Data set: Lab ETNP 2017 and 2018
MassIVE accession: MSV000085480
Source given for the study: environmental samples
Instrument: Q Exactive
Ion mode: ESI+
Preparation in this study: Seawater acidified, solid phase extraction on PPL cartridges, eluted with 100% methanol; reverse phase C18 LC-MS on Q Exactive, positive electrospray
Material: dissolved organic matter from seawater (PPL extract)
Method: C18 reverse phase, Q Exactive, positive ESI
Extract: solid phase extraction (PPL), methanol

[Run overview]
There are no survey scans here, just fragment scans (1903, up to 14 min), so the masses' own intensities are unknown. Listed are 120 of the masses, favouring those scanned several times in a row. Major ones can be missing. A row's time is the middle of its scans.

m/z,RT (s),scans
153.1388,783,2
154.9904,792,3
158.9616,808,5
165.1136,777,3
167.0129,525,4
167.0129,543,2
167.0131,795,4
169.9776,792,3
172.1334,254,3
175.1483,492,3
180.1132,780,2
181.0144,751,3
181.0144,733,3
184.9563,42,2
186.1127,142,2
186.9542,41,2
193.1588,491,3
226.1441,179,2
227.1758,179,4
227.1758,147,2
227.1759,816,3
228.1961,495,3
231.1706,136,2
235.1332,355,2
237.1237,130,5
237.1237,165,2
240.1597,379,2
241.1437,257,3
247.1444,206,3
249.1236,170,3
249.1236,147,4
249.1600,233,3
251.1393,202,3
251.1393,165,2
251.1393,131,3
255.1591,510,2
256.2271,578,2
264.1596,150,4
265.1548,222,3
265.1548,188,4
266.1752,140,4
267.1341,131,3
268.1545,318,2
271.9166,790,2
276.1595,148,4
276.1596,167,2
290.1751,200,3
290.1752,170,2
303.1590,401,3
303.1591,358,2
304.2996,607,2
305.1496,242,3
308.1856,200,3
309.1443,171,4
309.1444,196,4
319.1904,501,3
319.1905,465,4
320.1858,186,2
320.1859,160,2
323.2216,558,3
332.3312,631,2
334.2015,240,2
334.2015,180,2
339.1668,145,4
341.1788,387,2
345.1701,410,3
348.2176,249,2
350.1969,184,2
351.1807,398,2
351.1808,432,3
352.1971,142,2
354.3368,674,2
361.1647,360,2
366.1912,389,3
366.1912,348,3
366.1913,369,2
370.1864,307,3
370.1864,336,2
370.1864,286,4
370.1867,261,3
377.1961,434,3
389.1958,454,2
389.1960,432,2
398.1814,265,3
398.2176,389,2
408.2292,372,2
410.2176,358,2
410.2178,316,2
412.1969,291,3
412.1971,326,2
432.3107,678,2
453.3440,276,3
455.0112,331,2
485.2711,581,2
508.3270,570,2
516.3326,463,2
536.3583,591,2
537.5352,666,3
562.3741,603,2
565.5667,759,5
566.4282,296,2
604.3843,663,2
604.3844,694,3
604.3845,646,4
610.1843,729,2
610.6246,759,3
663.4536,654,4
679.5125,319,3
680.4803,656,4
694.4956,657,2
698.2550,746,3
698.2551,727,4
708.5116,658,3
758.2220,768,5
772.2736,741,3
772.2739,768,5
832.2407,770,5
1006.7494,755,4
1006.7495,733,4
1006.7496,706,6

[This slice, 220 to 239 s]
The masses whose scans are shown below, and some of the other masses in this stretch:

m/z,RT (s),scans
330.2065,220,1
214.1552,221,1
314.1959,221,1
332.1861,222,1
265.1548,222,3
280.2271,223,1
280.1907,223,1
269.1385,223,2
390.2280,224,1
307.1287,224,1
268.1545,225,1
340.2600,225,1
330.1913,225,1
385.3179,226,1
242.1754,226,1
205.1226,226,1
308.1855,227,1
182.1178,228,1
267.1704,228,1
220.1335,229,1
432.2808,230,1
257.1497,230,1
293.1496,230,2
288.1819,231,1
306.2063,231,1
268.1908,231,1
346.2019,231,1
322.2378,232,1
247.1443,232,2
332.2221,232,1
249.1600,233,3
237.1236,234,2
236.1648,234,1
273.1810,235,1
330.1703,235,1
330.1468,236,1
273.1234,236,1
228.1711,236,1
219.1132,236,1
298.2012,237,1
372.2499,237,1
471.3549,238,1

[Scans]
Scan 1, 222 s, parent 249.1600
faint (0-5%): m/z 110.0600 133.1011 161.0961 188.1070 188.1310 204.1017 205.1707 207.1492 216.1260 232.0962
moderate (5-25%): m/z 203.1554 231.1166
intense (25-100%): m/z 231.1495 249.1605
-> Ion formula C14H21N2O2+; adduct and structure open. Estimated probability 0.97.
Fragment ions:
- 249.1605: C14H21N2O2+ (precursor)
- 231.1495: C14H19N2O+ (loss of H2O)
- 207.1492: C12H19N2O+ (loss of C2H2O)
- 205.1707: C13H21N2+ (loss of CO2)
- 204.1017: C12H14NO2+ (loss of C2H7N)
- 188.1310: C12H16N2+•
- 161.0961: C11H13O+ (loss of C3H8N2O)
- 133.1011: C10H13+
- 110.0600: C6H8NO+

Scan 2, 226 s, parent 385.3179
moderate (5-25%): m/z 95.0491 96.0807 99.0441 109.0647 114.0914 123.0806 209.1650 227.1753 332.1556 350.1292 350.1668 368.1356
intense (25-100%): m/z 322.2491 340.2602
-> Neutral losses: C2H7N to 340.2602. Small ions: 123.0806 C8H11O+, 114.0914 C6H12NO+, 109.0647 C7H9O+, 99.0441 C5H7O2+, 96.0807 C6H10N+, 95.0491 C6H7O+. Candidate ion formulas, none certain: C20H41N4O3+ 0.26.

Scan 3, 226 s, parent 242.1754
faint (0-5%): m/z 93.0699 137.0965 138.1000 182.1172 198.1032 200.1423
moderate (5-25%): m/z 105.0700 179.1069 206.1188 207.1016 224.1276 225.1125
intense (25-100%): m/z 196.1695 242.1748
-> Ion C13H24NO3+, likely [M+H]+ of C13H23NO3; structure open. Estimated probability 0.80.
Fragment ions:
- 242.1748: C13H24NO3+ (precursor)
- 196.1695: C12H22NO+ (loss of CH2O2)
- 182.1172: C10H16NO2+ (loss of C3H8O)
- 179.1069: C11H15O2+
- 137.0965: C9H13O+
- 105.0700: C8H9+
- 93.0699: C7H9+

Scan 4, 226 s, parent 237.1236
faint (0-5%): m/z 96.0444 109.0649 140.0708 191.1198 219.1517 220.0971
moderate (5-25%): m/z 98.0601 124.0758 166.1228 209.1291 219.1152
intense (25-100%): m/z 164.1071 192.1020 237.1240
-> Ion formula C12H17N2O3+; adduct and structure open. Estimated probability 1.00.
Fragment ions:
- 237.1240: C12H17N2O3+ (precursor)
- 220.0971: C12H14NO3+ (loss of NH3)
- 209.1291: C11H17N2O2+ (loss of CO)
- 192.1020: C11H14NO2+ (loss of CH3NO)
- 166.1228: C10H16NO+ (loss of C2HNO2)
- 164.1071: C10H14NO+ (loss of C2H3NO2)
- 140.0708: C7H10NO2+ (loss of C5H7NO)
- 124.0758: C7H10NO+
- 109.0649: C7H9O+
- 98.0601: C5H8NO+
- 96.0444: C5H6NO+

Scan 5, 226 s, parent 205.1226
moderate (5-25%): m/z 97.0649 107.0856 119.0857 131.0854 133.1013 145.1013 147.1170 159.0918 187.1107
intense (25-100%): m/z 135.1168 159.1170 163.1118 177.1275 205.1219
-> Ion formula C13H17O2+; adduct and structure open. Estimated probability 1.00.
Fragment ions:
- 205.1219: C13H17O2+ (precursor)
- 177.1275: C12H17O+ (loss of CO)
- 163.1118: C11H15O+ (loss of C2H2O)
- 159.1170: C12H15+ (loss of CH2O2)
- 147.1170: C11H15+ (loss of C2H2O2)
- 145.1013: C11H13+ (loss of C2H4O2)
- 135.1168: C10H15+ (loss of C3H2O2)
- 133.1013: C10H13+ (loss of C3H4O2)
- 131.0854: C10H11+ (loss of C3H6O2)
- 119.0857: C9H11+ (loss of C4H6O2)
- 107.0856: C8H11+ (loss of C5H6O2)
- 97.0649: C6H9O+

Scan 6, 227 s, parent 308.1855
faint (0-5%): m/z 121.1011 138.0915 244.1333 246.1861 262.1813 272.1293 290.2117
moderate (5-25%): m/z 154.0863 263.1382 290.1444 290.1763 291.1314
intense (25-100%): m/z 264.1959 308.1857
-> Best ion formula, uncertain: C17H26NO4+. Estimated probability 0.88.
Fragment ions:
- 308.1857: C17H26NO4+ (precursor)
- 290.1763: C17H24NO3+ (loss of H2O)
- 264.1959: C16H26NO2+ (loss of CO2)
- 262.1813: C16H24NO2+ (loss of CH2O2)
- 246.1861: C16H24NO+ (loss of CH2O3)
- 244.1333: C15H18NO2+
- 154.0863: C8H12NO2+
- 138.0915: C8H12NO+
- 121.1011: C9H13+

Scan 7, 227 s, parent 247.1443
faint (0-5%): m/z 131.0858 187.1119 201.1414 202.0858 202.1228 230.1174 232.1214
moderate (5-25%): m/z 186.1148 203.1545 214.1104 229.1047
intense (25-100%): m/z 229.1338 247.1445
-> Ion formula C14H19N2O2+; adduct and structure open. Estimated probability 1.00.
Fragment ions:
- 247.1445: C14H19N2O2+ (precursor)
- 229.1338: C14H17N2O+ (loss of H2O)
- 203.1545: C13H19N2+ (loss of CO2)

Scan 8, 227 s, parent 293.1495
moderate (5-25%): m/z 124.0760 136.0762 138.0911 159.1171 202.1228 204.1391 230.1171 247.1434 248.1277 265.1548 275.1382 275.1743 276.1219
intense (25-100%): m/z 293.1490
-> Ion C15H21N2O4+, likely [M+H]+ of C15H20N2O4; structure open. Estimated probability 0.72.
Fragment ions:
- 293.1490: C15H21N2O4+ (precursor)
- 276.1219: C15H18NO4+ (loss of NH3)
- 275.1382: C15H19N2O3+ (loss of H2O)
- 265.1548: C14H21N2O3+ (loss of CO)
- 248.1277: C14H18NO3+ (loss of CH3NO)
- 247.1434: C14H19N2O2+ (loss of CH2O2)
- 230.1171: C14H16NO2+ (loss of CH5NO2)
- 204.1391: C13H18NO+ (loss of C2H3NO3)
- 202.1228: C13H16NO+ (loss of C2H5NO3)
- 159.1171: C12H15+
- 138.0911: C8H12NO+
- 136.0762: C8H10NO+
- 124.0760: C7H10NO+
Chance of each structure for C15H20N2O4 [M+H]+:
- Bripiodionen, CC(C)C1OC(=C2C(=O)C(CC(N)=O)N=C2O)C=CC1C, p=17%
- Epiderstatin, CC1CC(C)C(O)=NC1=CC(=O)CC1CC(=O)N=C(O)C1, p=9%
- something else, p=74%

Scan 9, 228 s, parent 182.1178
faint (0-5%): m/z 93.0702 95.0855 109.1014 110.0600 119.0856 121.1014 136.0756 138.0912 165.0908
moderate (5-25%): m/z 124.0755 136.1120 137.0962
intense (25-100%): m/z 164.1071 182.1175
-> Ion C10H16NO2+, likely [M+H]+ of C10H15NO2; structure open. Estimated probability 0.87.
Fragment ions:
- 182.1175: C10H16NO2+ (precursor)
- 164.1071: C10H14NO+ (loss of H2O)
- 137.0962: C9H13O+ (loss of CH3NO)
- 136.1120: C9H14N+ (loss of CH2O2)
- 124.0755: C7H10NO+ (loss of C3H6O)
- 95.0855: C7H11+ (loss of C3H5NO2)

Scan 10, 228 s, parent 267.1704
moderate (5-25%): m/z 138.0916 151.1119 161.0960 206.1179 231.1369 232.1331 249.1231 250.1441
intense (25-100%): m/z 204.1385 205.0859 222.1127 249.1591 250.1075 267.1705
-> Ion formula C14H23N2O3+; adduct and structure open. Estimated probability 1.00.
Fragment ions:
- 267.1705: C14H23N2O3+ (precursor)
- 250.1441: C14H20NO3+ (loss of NH3)
- 249.1591: C14H21N2O2+ (loss of H2O)
- 232.1331: C14H18NO2+ (loss of H2O + NH3)
- 222.1127: C12H16NO3+ (loss of C2H7N)
- 206.1179: C12H16NO2+ (loss of C2H7NO)
- 204.1385: C13H18NO+ (loss of CH5NO2)
- 161.0960: C11H13O+
- 151.1119: C10H15O+
- 138.0916: C8H12NO+

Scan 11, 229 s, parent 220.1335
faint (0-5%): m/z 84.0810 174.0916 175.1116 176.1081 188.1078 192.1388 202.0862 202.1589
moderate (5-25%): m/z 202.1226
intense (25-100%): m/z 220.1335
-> Ion formula C13H18NO2+; adduct and structure open. Estimated probability 1.00.
Fragment ions:
- 220.1335: C13H18NO2+ (precursor)
- 202.1226: C13H16NO+ (loss of H2O)
- 192.1388: C12H18NO+ (loss of CO)
- 188.1078: C12H14NO+ (loss of CH4O)
- 175.1116: C12H15O+ (loss of CH3NO)
- 174.0916: C11H12NO+ (loss of C2H6O)
- 84.0810: C5H10N+

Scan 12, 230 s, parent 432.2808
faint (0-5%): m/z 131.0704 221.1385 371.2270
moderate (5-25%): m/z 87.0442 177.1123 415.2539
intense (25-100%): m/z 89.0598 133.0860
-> Likely Nonaethylene glycol, OCCOCCOCCOCCOCCOCCOCCOCCOCCO (C18H38O10, [M+NH4]+). Estimated probability 0.88. Class: Organooxygen compounds.
Fragment ions:
- 415.2539: C18H39O10+ (loss of NH3)
- 177.1123: C8H17O4+ from *CCOCCOCCOCCO
- 133.0860: C6H13O3+ from *CCOCCOCCO
- 89.0598: C4H9O2+ from *CCOCCO
- 87.0442: C4H7O2+
Chance of each structure for C18H38O10 [M+NH4]+:
- Nonaethylene glycol, OCCOCCOCCOCCOCCOCCOCCOCCOCCO, p=88%
- something else, p=12%

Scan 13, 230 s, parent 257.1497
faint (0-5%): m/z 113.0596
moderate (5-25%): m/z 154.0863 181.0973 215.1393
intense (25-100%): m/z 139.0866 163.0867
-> Formula only (level 4): C12H20N2O4, [M+H]+.
Fragment ions:
- 215.1393: C10H19N2O3+ (loss of C2H2O)
- 181.0973: C9H13N2O2+ (loss of C3H8O2)
- 163.0867: C9H11N2O+
- 154.0863: C8H12NO2+
- 139.0866: C7H11N2O+

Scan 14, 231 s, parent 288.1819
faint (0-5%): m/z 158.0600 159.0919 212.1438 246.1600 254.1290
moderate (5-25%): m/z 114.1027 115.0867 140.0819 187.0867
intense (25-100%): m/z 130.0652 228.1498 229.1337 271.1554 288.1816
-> Ion C15H22N5O+, likely [M+H]+ of C15H21N5O; structure open. Estimated probability 0.99. Class: Indoles and derivatives.
Fragment ions:
- 288.1816: C15H22N5O+ (precursor)
- 271.1554: C15H19N4O+ (loss of NH3)
- 246.1600: C14H20N3O+ (loss of CH2N2)
- 229.1337: C14H17N2O+ (loss of CH5N3)
- 228.1498: C14H18N3+ (loss of CH4N2O)
- 187.0867: C11H11N2O+
- 159.0919: C10H11N2+
- 158.0600: C10H8NO+
- 140.0819: C6H10N3O+
- 130.0652: C9H8N+
- 115.0867: C5H11N2O+
- 114.1027: C5H12N3+
Chance of each structure for C15H21N5O [M+H]+:
- NC(N)=NCCCCNC(=O)Cc1c[nH]c2ccccc12, p=48%
- something else, p=52%

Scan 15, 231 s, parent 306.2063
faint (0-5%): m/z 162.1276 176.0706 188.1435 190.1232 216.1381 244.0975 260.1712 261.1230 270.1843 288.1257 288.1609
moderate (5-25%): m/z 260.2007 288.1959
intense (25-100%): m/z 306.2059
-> Ion C18H28NO3+, likely [M+H]+ of C18H27NO3; structure open. Estimated probability 0.90.
Fragment ions:
- 306.2059: C18H28NO3+ (precursor)
- 288.1959: C18H26NO2+ (loss of H2O)
- 270.1843: C18H24NO+ (loss of 2 H2O)
- 260.2007: C17H26NO+ (loss of CH2O2)
- 216.1381: C14H18NO+ (loss of C4H10O2)
- 190.1232: C12H16NO+
- 188.1435: C13H18N+
- 176.0706: C10H10NO2+
- 162.1276: C11H16N+

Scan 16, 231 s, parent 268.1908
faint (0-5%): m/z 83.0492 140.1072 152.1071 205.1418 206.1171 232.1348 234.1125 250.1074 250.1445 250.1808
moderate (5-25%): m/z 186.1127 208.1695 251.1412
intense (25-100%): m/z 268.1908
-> Ion formula C15H26NO3+; adduct and structure open. Estimated probability 0.99.
Fragment ions:
- 268.1908: C15H26NO3+ (precursor)
- 250.1808: C15H24NO2+ (loss of H2O)
- 208.1695: C13H22NO+ (loss of C2H4O2)
- 206.1171: C12H16NO2+
- 186.1127: C9H16NO3+ (loss of C6H10)
- 152.1071: C9H14NO+
- 140.1072: C8H14NO+
- 83.0492: C5H7O+

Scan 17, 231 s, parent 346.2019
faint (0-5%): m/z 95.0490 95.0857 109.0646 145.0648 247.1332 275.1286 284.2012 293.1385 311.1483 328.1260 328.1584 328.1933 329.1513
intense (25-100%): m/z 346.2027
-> Small ions: 109.0646 C7H9O+, 95.0857 C7H11+, 95.0490 C6H7O+.

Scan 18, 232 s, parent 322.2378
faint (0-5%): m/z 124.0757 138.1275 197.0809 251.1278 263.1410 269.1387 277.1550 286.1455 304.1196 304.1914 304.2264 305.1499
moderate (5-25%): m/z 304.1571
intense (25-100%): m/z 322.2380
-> Best ion formula, uncertain: C19H32NO3+. A better scan would help confirm this.

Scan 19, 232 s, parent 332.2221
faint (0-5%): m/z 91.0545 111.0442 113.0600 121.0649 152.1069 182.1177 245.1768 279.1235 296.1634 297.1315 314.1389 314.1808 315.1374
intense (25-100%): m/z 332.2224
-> Best ion formula, uncertain: C20H30NO3+. A better scan would help confirm this.

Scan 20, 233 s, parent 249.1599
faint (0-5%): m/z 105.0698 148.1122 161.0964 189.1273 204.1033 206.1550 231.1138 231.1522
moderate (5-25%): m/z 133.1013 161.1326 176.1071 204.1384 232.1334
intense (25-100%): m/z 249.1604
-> Ion formula C14H21N2O2+; adduct and structure open. Estimated probability 1.00.
Fragment ions:
- 249.1604: C14H21N2O2+ (precursor)
- 232.1334: C14H18NO2+ (loss of NH3)
- 206.1550: C13H20NO+ (loss of HNCO)
- 204.1384: C13H18NO+ (loss of CH3NO)
- 189.1273: C13H17O+ (loss of CH4N2O)
- 176.1071: C11H14NO+ (loss of C3H7NO)
- 161.1326: C12H17+ (loss of C2H4N2O2)
- 161.0964: C11H13O+ (loss of C3H8N2O)
- 148.1122: C10H14N+
- 133.1013: C10H13+
- 105.0698: C8H9+

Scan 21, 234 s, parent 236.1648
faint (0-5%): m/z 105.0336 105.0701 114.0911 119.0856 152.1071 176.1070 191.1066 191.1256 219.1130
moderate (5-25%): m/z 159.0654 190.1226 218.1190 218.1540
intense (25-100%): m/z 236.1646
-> Ion formula C14H22NO2+; adduct and structure open. Estimated probability 0.99.
Fragment ions:
- 236.1646: C14H22NO2+ (precursor)
- 218.1540: C14H20NO+ (loss of H2O)
- 191.1066: C12H15O2+ (loss of C2H7N)
- 190.1226: C12H16NO+ (loss of C2H6O)
- 176.1070: C11H14NO+ (loss of C3H8O)
- 152.1071: C9H14NO+ (loss of C5H8O)
- 119.0856: C9H11+
- 114.0911: C6H12NO+
- 105.0701: C8H9+
- 105.0336: C7H5O+

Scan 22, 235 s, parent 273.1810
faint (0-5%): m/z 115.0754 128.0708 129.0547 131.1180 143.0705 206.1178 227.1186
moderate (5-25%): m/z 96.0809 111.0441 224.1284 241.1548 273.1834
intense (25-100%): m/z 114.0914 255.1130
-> Ion C13H25N2O4+, likely [M+H]+ of C13H24N2O4; structure open. Estimated probability 0.98. Class: Fatty Acyls.
Fragment ions:
- 273.1834: C13H25N2O4+ (precursor)
- 241.1548: C12H21N2O3+ (loss of CH4O)
- 224.1284: C12H18NO3+
- 131.1180: C6H15N2O+
- 115.0754: C6H11O2+
- 114.0914: C6H12NO+
- 111.0441: C6H7O2+
- 96.0809: C6H10N+
Chance of each structure for C13H24N2O4 [M+H]+:
- NC(=O)CCCCCNC(=O)CCCCCC(=O)O (in silico), p=7%
- COC(=O)CCCCC(=O)NCCCCCC(N)=O (in silico), p=5%
- something else, p=88%

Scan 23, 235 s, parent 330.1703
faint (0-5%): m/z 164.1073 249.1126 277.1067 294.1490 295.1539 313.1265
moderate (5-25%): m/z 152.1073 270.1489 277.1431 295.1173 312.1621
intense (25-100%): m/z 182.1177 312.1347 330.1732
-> Neutral losses: C2H4O2 to 270.1489. Small ions: 164.1073 C10H14NO+, 152.1073 C9H14NO+.

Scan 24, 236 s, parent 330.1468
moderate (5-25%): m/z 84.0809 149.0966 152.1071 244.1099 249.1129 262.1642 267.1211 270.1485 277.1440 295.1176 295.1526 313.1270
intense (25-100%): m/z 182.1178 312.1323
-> Small ions: 152.1071 C9H14NO+, 149.0966 C10H13O+, 84.0809 C5H10N+.

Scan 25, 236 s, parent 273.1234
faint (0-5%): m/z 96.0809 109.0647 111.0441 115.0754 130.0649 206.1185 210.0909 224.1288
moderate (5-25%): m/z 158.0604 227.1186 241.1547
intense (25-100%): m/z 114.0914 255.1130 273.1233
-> Ion formula C15H17N2O3+; adduct and structure open. Estimated probability 1.00.
Fragment ions:
- 273.1233: C15H17N2O3+ (precursor)
- 255.1130: C15H15N2O2+ (loss of H2O)
- 227.1186: C14H15N2O+ (loss of CH2O2)
- 210.0909: C14H12NO+ (loss of CH5NO2)
- 158.0604: C10H8NO+
- 130.0649: C9H8N+
- 114.0914: C6H12NO+
- 111.0441: C6H7O2+

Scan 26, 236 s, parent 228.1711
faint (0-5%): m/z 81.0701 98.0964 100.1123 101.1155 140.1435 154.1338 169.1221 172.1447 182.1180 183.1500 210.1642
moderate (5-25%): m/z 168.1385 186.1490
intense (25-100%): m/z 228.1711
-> Ion C11H22N3O2+, likely [M+H]+ of C11H21N3O2; structure open. A better scan would help confirm this. Estimated probability 0.78.
Fragment ions:
- 228.1711: C11H22N3O2+ (precursor)
- 186.1490: C10H20NO2+ (loss of CH2N2)
- 183.1500: C10H19N2O+ (loss of CH3NO)
- 182.1180: C10H16NO2+ (loss of CH6N2)
- 172.1447: C8H18N3O+ (loss of C3H4O)
- 168.1385: C10H18NO+ (loss of CH4N2O)
- 154.1338: C8H16N3+ (loss of C3H6O2)
- 140.1435: C9H18N+ (loss of C2H4N2O2)
- 100.1123: C6H14N+
- 98.0964: C6H12N+
- 81.0701: C6H9+

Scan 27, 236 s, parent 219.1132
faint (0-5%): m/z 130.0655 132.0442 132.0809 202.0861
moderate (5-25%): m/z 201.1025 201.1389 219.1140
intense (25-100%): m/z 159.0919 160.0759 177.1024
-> Level 3: related to the [M+H]+ ion of C5:0 Serotonin, CCCCC(=O)NCCc1c[nH]c2ccc(O)cc12, with -C3H6 (-42.0470 Da). Likely C12H14N2O2, observed as [M+H]+. The scaffold is a hypothesis.
Fragment ions:
- 219.1140: C12H15N2O2+ (precursor)
- 202.0861: C12H12NO2+ (loss of NH3)
- 201.1025: C12H13N2O+ (loss of H2O)
- 177.1024: C10H13N2O+ (loss of C2H2O)
- 160.0759: C10H10NO+ (loss of C2H5NO)
- 159.0919: C10H11N2+ (loss of C2H4O2)
- 132.0809: C9H10N+ (loss of C3H5NO2)
- 132.0442: C8H6NO+ (loss of C4H9NO)

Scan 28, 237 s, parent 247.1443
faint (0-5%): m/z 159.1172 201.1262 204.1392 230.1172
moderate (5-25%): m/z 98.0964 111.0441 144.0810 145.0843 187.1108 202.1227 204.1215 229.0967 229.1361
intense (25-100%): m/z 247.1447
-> Ion formula C14H19N2O2+; adduct and structure open. A better scan would help confirm this. Estimated probability 0.94.
Fragment ions:
- 247.1447: C14H19N2O2+ (precursor)
- 230.1172: C14H16NO2+ (loss of NH3)
- 204.1392: C13H18NO+ (loss of HNCO)
- 202.1227: C13H16NO+ (loss of CH3NO)
- 187.1108: C13H15O+ (loss of CH4N2O)
- 159.1172: C12H15+ (loss of C2H4N2O2)
- 144.0810: C10H10N+
- 111.0441: C6H7O2+
- 98.0964: C6H12N+

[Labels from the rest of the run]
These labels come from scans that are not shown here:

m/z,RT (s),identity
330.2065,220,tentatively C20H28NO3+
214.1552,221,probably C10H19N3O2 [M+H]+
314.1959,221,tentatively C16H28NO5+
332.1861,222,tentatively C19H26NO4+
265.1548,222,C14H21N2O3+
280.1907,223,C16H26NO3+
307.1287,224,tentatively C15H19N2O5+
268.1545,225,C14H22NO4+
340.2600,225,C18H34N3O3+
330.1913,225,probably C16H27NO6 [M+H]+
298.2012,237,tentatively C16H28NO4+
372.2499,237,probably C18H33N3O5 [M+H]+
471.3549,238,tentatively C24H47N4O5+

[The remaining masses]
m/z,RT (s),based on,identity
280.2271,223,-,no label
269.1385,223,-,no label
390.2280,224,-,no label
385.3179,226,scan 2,no label
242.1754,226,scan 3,probably C13H23NO3 [M+H]+
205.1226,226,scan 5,C13H17O2+
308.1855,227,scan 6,tentatively C17H26NO4+
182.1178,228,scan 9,probably C10H15NO2 [M+H]+
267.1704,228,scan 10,C14H23N2O3+
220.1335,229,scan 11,C13H18NO2+
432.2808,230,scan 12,"likely Nonaethylene glycol, C18H38O10 [M+NH4]+, usually a lab contaminant"
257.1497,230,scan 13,probably C12H20N2O4 [M+H]+
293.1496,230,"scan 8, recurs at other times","probably C15H20N2O4 [M+H]+ (perhaps background, or a peak's tail)"
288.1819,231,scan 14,probably C15H21N5O [M+H]+
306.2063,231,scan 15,probably C18H27NO3 [M+H]+
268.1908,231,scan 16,C15H26NO3+
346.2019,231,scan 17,no label
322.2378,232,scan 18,tentatively C19H32NO3+
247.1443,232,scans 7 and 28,C14H19N2O2+
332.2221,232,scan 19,tentatively C20H30NO3+
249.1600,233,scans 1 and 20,C14H21N2O2+
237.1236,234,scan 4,C12H17N2O3+
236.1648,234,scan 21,C14H22NO2+
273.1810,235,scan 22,probably C13H24N2O4 [M+H]+
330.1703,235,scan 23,no label
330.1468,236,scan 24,no label
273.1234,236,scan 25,C15H17N2O3+
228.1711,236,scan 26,probably C11H21N3O2 [M+H]+
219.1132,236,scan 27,probably C12H14N2O2 [M+H]+